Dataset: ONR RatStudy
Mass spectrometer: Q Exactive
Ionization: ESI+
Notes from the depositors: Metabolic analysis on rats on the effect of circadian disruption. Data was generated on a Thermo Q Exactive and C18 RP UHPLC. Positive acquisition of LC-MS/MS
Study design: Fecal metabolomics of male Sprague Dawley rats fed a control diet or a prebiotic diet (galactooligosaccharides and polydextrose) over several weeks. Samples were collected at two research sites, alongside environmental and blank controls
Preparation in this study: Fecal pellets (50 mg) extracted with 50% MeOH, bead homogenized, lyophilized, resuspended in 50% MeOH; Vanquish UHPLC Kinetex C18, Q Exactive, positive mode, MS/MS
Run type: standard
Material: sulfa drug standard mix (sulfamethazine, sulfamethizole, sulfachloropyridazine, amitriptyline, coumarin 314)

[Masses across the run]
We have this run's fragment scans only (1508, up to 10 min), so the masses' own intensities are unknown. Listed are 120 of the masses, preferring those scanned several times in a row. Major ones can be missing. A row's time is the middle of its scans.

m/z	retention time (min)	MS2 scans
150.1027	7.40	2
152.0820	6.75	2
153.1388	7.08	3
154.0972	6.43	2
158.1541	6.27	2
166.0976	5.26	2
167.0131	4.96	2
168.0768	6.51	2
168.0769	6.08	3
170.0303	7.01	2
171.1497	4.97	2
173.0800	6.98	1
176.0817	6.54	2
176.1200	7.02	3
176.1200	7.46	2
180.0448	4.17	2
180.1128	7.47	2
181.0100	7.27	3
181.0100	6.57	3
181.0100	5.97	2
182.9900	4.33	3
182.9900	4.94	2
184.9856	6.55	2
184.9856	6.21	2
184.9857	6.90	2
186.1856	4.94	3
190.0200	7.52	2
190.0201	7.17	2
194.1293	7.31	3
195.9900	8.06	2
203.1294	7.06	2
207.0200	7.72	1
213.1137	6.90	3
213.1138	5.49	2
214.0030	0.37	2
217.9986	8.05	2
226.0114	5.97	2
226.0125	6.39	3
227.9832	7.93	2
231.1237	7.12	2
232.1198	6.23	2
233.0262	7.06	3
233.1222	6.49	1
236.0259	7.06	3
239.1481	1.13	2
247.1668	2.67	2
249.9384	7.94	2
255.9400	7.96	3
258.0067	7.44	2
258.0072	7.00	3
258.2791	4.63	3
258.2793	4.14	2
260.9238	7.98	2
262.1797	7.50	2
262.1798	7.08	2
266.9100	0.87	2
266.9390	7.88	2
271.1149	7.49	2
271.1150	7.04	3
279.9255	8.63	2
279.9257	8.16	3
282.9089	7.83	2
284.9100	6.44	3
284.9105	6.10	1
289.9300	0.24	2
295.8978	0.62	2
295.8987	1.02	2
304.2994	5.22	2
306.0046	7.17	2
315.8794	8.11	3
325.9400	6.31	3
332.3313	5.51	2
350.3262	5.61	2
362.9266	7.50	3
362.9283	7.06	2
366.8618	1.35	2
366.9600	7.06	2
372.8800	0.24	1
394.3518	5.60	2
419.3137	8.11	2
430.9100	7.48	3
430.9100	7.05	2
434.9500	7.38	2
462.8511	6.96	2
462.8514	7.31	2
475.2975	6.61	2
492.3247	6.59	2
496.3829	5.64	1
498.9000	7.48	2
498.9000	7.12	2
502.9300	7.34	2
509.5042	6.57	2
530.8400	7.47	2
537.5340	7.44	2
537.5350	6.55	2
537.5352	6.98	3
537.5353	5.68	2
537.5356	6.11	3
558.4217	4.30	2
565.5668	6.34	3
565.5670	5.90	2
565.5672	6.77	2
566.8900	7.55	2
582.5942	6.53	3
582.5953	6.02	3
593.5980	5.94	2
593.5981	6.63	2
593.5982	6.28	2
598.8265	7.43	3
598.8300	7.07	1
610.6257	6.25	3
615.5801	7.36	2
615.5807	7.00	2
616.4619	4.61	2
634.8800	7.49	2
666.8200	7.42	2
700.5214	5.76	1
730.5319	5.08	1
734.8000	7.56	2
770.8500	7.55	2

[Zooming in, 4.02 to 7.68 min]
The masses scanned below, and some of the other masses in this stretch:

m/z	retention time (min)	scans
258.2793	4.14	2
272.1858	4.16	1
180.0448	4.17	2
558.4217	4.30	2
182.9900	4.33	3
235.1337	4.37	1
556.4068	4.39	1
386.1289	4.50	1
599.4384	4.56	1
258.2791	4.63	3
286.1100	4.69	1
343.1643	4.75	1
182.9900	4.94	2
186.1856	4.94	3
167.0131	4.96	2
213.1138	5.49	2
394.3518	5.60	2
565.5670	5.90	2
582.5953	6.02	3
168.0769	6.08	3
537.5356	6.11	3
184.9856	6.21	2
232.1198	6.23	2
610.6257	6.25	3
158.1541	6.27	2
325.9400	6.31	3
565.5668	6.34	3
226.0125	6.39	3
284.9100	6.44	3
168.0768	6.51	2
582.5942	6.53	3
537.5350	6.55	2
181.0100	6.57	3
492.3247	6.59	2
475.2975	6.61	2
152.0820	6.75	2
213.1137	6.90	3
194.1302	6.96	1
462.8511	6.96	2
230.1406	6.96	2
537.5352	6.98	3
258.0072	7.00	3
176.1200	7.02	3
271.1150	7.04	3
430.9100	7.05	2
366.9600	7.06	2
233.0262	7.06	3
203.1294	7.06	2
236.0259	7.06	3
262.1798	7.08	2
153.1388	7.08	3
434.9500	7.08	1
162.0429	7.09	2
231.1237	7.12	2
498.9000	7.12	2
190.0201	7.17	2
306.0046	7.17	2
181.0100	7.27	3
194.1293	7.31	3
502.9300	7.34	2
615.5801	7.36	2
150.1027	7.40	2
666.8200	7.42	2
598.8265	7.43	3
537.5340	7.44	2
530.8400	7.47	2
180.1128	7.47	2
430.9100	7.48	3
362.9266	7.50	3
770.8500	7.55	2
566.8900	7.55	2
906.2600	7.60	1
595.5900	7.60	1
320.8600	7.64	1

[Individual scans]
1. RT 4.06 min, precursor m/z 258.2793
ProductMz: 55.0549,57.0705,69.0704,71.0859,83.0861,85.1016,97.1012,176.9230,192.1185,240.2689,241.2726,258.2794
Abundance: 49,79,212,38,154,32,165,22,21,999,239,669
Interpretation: Likely formula C16H35NO ([M+H]+, ion C16H36NO+). Confidence 0.99.
Chance of each structure for C16H35NO [M+H]+: 1-aminohexadecan-2-ol, CCCCCCCCCCCCCCC(O)CN 0.22 | CCCCCCCCCCCCC(O)CCCN (in silico) 0.03 | other 0.75
Fragment ions: 55.0549: C4H7+ | 57.0705: C4H9+ | 69.0704: C5H9+ | 83.0861: C6H11+ | 97.1012: C7H13+ | 240.2689: C16H34N+ loss of H2O | 258.2794: C16H36NO+ (precursor)

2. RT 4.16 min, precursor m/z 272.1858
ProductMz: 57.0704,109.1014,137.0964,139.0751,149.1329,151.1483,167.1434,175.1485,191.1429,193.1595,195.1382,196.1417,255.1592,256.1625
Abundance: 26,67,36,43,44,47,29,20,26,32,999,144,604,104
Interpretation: The ion is C14H26NO4+. Confidence 1.00.
Fragment ions: 109.1014: C8H13+ | 139.0751: C8H11O2+ | 149.1329: C11H17+ | 151.1483: C11H19+ | 195.1382: C12H19O2+ loss of C2H7NO2 | 255.1592: C14H23O4+ loss of NH3

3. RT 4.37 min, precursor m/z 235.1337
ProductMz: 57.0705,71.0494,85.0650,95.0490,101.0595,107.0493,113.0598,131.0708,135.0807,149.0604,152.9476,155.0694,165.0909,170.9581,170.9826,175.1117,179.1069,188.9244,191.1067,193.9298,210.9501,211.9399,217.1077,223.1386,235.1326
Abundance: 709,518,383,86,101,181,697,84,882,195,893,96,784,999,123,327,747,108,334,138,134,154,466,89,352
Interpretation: Ion formula probably C14H19O3+. Confidence 0.78.
Fragment ions: 57.0705: C4H9+ | 71.0494: C4H7O+ | 85.0650: C5H9O+ | 95.0490: C6H7O+ | 101.0595: C5H9O2+ | 107.0493: C7H7O+ | 113.0598: C6H9O2+ | 131.0708: C6H11O3+ | 135.0807: C9H11O+ | 149.0604: C9H9O2+ loss of C5H10O | 155.0694: C8H11O3+ loss of C6H8 | 165.0909: C10H13O2+ loss of C4H6O | 175.1117: C12H15O+ loss of C2H4O2 | 179.1069: C11H15O2+ loss of C3H4O | 191.1067: C12H15O2+ loss of C2H4O | 235.1326: C14H19O3+ (precursor)

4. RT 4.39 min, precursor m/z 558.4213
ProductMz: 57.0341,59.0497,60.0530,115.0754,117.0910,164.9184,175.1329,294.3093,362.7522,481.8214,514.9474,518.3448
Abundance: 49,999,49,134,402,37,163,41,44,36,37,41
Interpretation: Best structure, with high confidence: PPG (9), CC(O)COC(C)COC(C)COC(C)COC(C)COC(C)COC(C)COC(C)COC(C)CO (C27H56O10, [M+NH4]+). Confidence 0.96. Likely class: Organooxygen compounds.
Chance of each structure for C27H56O10 [M+NH4]+: PPG (9), CC(O)COC(C)COC(C)COC(C)COC(C)COC(C)COC(C)COC(C)COC(C)CO 0.96 | other 0.04
Fragment ions: 57.0341: C3H5O+ | 59.0497: C3H7O+ | 115.0754: C6H11O2+ | 117.0910: C6H13O2+ | 175.1329: C9H19O3+

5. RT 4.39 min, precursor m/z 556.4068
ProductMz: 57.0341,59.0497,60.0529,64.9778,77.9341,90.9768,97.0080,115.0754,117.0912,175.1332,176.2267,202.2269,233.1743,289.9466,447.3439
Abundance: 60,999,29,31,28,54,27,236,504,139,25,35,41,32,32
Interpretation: Likely formula C27H54O10 ([M+NH4]+, ion C27H58NO10+). Confidence 0.94.
Chance of each structure for C27H54O10 [M+NH4]+: CC(O)COC(C)COC(C)COC(C)COC(C)COC(C)COC(C)COC(C)COCC1CO1 (in silico) 0.11 | CC(CO)OCC(C)OCC(C)OCC(C)OCC(C)OCC(C)OCC(C)OCC(C)OCC1CO1 (in silico) 0.03 | other 0.86
Fragment ions: 57.0341: C3H5O+ | 59.0497: C3H7O+ | 115.0754: C6H11O2+ | 117.0912: C6H13O2+ | 175.1332: C9H19O3+ | 233.1743: C12H25O4+

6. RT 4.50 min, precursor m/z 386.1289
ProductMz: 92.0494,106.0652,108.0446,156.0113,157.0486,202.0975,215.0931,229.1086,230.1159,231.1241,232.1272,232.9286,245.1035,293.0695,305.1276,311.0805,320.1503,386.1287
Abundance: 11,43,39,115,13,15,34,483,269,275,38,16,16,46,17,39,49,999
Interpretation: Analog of Sulfapyrazole (Cc1cc(NS(=O)(=O)c2ccc(N)cc2)n(-c2ccccc2)n1); mass difference +57.0215, +C2H3NO. So [M+H]+ of C18H19N5O3S. The formula is firmer than the structure.
Fragment ions: 92.0494: C6H6N+ | 106.0652: C7H8N+ | 108.0446: C6H6NO+ | 156.0113: C6H6NO2S+ | 202.0975: C11H12N3O+ | 215.0931: C11H11N4O+ | 229.1086: C12H13N4O+ | 230.1159: C12H14N4O+• | 231.1241: C12H15N4O+ | 293.0695: C12H13N4O3S+ loss of C6H7N | 386.1287: C18H20N5O3S+ (precursor)

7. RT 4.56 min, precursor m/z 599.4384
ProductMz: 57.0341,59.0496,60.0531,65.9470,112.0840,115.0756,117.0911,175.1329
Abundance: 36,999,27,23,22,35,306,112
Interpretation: Level 2: PPG (10) | C30H62O11 | [M+H]+ | C(OC(C)COC(C)COC(C)COC(C)COC(C)COC(C)COC(C)CO)C(C)OCC(C)OCC(C)O. Compound class: Organic oxygen compounds > Organooxygen compounds.
Fragment ions: 57.0341: C3H5O+ | 59.0496: C3H7O+ | 115.0756: C6H11O2+ | 117.0911: C6H13O2+ | 175.1329: C9H19O3+

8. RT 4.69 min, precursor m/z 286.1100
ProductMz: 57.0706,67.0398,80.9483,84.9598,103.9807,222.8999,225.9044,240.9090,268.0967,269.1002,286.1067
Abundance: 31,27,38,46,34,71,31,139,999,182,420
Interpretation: Ion formula probably C16H16NO4+. Confidence 0.63.
Chance of each structure for C16H15NO4 [M+H]+: Coumarin 343, O=C(O)c1cc2cc3c4c(c2oc1=O)CCCN4CCC3 0.18 | other 0.82
Fragment ions: 268.0967: C16H14NO3+ loss of H2O | 286.1067: C16H16NO4+ (precursor)

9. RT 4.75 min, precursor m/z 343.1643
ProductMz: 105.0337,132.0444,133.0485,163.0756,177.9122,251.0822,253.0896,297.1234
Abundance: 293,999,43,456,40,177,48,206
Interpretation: Tentatively CCOC(=O)Nc1ccccc1Cc1ccccc1NC(=O)OCC or a related isomer (C19H22N2O4, [M+H]+). Confidence 0.51. Likely class: Benzene and substituted derivatives. A better scan would help confirm this.
Chance of each structure for C19H22N2O4 [M+H]+: CCOC(=O)Nc1ccccc1Cc1ccccc1NC(=O)OCC 0.26 | CCOC(=O)Nc1ccc(Cc2ccc(NC(=O)OCC)cc2)cc1 0.21 | CCOC(=O)Nc1ccc(Cc2ccccc2NC(=O)OCC)cc1 0.05 | other 0.48
Fragment ions: 105.0337: C7H5O+ | 132.0444: C8H6NO+ | 163.0756: C10H11O2+ | 297.1234: C17H17N2O3+ loss of C2H6O

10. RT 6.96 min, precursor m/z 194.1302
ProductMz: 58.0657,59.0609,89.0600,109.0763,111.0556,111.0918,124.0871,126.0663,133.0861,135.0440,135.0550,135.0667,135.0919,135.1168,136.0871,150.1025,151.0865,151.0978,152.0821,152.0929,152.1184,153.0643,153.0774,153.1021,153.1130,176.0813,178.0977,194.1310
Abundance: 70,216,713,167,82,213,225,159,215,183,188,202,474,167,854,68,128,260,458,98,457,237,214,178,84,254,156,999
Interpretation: Precursor loses C3H6 to 152.0821. No confident formula. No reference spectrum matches.

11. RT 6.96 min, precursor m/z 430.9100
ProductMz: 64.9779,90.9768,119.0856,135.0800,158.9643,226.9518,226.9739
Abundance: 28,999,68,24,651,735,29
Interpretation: Likely salt cluster ion. Confidence 0.80.

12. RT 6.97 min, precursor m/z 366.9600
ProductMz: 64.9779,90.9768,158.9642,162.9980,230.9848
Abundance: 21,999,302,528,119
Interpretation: Likely inorganic or metal-containing ion. Confidence 0.80.

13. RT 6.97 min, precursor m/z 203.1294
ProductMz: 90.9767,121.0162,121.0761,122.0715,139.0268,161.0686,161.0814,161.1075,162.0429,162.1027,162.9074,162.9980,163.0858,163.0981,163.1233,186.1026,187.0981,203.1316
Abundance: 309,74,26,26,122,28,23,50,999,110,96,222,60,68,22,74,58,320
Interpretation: Ion formula probably C11H15N4+. The call may need more than this one scan. Some main peaks are unassigned, so the spectrum may be mixed.

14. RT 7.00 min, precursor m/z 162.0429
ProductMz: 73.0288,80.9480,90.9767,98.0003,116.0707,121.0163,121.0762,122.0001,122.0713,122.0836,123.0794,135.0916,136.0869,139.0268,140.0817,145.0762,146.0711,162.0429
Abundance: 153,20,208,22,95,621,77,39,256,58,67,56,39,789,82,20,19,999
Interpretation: No confident formula. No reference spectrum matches.

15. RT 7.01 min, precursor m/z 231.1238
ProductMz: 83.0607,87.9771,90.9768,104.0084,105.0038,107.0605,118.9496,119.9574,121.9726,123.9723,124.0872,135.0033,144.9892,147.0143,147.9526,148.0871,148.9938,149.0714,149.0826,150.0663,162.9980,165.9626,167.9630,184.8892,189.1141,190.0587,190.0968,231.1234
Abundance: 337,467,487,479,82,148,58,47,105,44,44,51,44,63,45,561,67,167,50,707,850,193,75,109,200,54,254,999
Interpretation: Ion formula probably C12H15N4O+. The call may need more than this one scan.

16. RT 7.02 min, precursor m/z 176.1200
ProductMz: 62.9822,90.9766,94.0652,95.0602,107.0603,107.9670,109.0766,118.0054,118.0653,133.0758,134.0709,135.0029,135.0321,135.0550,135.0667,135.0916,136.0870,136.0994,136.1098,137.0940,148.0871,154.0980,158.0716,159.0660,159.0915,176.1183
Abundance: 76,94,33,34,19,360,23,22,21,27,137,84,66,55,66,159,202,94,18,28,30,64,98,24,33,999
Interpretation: Ion formula probably C10H14N3+.

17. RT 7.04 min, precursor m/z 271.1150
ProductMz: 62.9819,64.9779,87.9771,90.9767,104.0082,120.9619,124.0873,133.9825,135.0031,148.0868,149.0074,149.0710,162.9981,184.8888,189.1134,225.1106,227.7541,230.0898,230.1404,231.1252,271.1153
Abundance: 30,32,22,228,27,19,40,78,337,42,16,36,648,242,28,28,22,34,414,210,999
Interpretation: Ion formula probably C11H20NaO6+. This ion alone may not settle the call. Some main peaks are unassigned, so the spectrum may be mixed.

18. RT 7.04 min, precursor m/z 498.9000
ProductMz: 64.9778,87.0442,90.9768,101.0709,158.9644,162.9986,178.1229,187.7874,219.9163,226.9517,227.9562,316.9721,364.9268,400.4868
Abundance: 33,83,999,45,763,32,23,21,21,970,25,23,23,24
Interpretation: Likely salt cluster ion. Confidence 0.96.

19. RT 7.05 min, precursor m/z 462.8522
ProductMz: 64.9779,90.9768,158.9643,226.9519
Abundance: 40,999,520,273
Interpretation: Probably not a sample metabolite as such: salt cluster ion, C4H8O10Cl2Na6K+. Confidence 0.87.

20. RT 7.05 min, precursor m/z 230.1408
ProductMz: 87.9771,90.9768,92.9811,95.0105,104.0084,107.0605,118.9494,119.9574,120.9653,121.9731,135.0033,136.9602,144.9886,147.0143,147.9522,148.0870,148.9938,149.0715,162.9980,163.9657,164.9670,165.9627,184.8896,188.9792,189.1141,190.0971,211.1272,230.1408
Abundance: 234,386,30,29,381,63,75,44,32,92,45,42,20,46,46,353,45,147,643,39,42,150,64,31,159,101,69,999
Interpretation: Ion formula probably C12H16N5+. A better scan would help confirm this. Some main peaks are unassigned, so the spectrum may be mixed.

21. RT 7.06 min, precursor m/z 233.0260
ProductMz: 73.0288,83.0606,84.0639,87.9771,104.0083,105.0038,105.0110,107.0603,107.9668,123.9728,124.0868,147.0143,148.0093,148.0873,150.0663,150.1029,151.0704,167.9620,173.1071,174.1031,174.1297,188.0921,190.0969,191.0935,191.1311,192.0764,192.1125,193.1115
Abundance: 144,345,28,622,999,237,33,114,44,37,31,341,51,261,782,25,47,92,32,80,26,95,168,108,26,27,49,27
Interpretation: No confident formula. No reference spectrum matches.

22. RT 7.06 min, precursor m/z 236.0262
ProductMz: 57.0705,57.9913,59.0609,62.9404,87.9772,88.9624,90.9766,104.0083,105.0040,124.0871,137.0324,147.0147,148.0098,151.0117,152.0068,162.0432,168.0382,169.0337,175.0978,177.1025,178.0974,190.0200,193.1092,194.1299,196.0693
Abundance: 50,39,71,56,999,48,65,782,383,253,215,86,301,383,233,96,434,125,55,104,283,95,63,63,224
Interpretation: No confident formula. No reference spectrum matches.

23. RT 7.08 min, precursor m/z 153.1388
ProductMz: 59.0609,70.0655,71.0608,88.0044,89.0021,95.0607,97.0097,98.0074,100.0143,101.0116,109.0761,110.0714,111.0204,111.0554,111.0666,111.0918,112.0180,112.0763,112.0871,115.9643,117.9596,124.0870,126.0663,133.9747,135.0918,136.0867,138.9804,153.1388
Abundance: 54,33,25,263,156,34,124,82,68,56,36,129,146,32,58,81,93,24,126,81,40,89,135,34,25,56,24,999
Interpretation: Ion formula probably C9H17N2+. A better scan would help confirm this.

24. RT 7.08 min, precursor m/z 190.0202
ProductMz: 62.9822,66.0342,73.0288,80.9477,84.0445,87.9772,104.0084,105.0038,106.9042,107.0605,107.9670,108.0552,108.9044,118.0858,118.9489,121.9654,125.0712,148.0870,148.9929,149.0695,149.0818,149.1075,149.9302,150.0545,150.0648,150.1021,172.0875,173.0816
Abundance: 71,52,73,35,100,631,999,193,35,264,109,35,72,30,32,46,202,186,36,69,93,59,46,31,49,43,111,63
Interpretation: No confident formula. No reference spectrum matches.

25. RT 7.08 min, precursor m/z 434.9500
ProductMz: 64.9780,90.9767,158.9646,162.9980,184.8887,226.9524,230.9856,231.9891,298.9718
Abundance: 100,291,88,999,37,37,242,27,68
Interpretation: Likely inorganic or metal-containing ion. Confidence 0.80.

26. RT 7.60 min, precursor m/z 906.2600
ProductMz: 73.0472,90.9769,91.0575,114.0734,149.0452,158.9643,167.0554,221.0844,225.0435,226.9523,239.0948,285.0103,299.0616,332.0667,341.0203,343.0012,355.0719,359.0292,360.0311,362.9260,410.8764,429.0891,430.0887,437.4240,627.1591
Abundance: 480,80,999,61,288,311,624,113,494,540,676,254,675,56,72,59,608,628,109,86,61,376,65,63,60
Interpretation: Likely siloxane background ion. Confidence 0.95.

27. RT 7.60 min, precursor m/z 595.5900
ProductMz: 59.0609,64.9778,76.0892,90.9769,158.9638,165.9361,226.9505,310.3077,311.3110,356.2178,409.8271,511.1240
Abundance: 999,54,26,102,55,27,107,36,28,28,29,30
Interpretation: Candidate ion formulas, none certain: C41H75N2+ 0.09. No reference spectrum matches.

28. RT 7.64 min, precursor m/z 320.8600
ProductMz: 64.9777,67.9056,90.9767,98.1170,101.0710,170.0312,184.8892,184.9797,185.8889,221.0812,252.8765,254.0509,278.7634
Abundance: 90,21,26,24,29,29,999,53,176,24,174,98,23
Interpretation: Likely inorganic or metal-containing ion. Confidence 0.80.

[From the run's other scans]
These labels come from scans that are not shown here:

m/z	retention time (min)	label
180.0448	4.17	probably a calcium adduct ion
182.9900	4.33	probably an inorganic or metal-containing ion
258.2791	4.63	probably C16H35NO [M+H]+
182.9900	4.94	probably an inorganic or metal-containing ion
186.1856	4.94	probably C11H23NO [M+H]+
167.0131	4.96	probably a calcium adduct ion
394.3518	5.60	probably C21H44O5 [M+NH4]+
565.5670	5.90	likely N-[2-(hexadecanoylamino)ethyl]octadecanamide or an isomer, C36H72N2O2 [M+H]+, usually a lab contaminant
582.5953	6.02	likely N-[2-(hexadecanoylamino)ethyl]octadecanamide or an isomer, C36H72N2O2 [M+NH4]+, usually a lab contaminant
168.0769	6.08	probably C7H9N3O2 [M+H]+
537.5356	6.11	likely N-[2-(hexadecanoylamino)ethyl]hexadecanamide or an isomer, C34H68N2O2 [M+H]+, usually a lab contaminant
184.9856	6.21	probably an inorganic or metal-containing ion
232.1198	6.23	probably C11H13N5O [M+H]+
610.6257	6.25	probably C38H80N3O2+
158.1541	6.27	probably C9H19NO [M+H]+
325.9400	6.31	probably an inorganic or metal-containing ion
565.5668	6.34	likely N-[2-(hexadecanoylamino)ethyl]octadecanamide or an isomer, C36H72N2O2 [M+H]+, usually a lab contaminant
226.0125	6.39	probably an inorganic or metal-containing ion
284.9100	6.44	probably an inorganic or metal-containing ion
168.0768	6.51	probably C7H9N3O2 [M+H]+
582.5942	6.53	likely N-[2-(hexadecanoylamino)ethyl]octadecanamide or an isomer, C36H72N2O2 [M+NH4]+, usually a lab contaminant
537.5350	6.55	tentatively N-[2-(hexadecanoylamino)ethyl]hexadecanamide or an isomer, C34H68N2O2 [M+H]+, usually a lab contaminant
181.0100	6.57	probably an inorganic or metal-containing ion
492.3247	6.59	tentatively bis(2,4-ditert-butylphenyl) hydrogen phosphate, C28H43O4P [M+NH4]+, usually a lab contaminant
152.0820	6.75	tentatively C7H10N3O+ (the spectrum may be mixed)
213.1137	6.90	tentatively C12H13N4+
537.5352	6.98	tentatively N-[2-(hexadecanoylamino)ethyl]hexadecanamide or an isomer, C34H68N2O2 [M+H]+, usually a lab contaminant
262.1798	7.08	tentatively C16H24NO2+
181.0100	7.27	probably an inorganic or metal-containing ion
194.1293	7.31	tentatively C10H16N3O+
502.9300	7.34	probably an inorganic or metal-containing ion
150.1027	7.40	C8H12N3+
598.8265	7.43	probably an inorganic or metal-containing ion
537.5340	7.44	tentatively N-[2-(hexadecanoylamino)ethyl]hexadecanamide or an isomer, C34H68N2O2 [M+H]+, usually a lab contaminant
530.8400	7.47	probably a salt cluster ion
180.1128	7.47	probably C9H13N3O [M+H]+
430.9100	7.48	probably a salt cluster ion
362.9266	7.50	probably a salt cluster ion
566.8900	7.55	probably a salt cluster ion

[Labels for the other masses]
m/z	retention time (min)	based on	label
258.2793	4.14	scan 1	probably C16H35NO [M+H]+
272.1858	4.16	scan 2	C14H26NO4+
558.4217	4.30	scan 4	PPG (9), C27H56O10 [M+NH4]+, usually a lab contaminant
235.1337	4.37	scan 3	tentatively C14H19O3+
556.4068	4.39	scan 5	probably C27H54O10 [M+NH4]+
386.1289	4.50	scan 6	probably C18H19N5O3S [M+H]+
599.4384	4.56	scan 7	putatively PPG (10), C30H62O11 [M+H]+, usually a lab contaminant
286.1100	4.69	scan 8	tentatively C16H16NO4+
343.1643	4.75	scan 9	tentatively CCOC(=O)Nc1ccccc1Cc1ccccc1NC(=O)OCC or an isomer, C19H22N2O4 [M+H]+, usually a lab contaminant
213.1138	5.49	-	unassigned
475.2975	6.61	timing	probably [M+H]+ of the molecule that gives 492.3247 (C28H43O4P), usually a lab contaminant
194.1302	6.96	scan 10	unassigned
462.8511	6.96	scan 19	probably a salt cluster ion
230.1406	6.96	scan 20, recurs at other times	tentatively C12H16N5+ (the spectrum may be mixed) (perhaps background, or a peak's tail)
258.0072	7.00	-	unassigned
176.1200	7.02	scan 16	tentatively C10H14N3+
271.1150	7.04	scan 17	tentatively C11H20NaO6+ (the spectrum may be mixed)
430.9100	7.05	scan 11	probably a salt cluster ion
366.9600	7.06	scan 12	probably an inorganic or metal-containing ion
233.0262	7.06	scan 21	unassigned
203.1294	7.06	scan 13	tentatively C11H15N4+ (the spectrum may be mixed)
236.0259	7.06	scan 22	unassigned
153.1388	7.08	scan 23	tentatively C9H17N2+
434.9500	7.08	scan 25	probably an inorganic or metal-containing ion
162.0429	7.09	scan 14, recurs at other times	unassigned (perhaps background, or a peak's tail)
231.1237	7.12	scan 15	tentatively C12H15N4O+
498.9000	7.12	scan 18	probably a salt cluster ion
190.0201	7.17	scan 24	unassigned
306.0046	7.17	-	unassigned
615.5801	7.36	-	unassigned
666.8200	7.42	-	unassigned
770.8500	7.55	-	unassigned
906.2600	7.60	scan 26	probably a siloxane background ion
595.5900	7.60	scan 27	unassigned
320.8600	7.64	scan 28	probably an inorganic or metal-containing ion

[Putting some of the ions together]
- At 6.59 min, 2 masses probably come from one molecule, tentatively bis(2,4-ditert-butylphenyl) hydrogen phosphate (C28H43O4P), usually a lab contaminant: 492.3247 [M+NH4]+ and 475.2975 [M+H]+.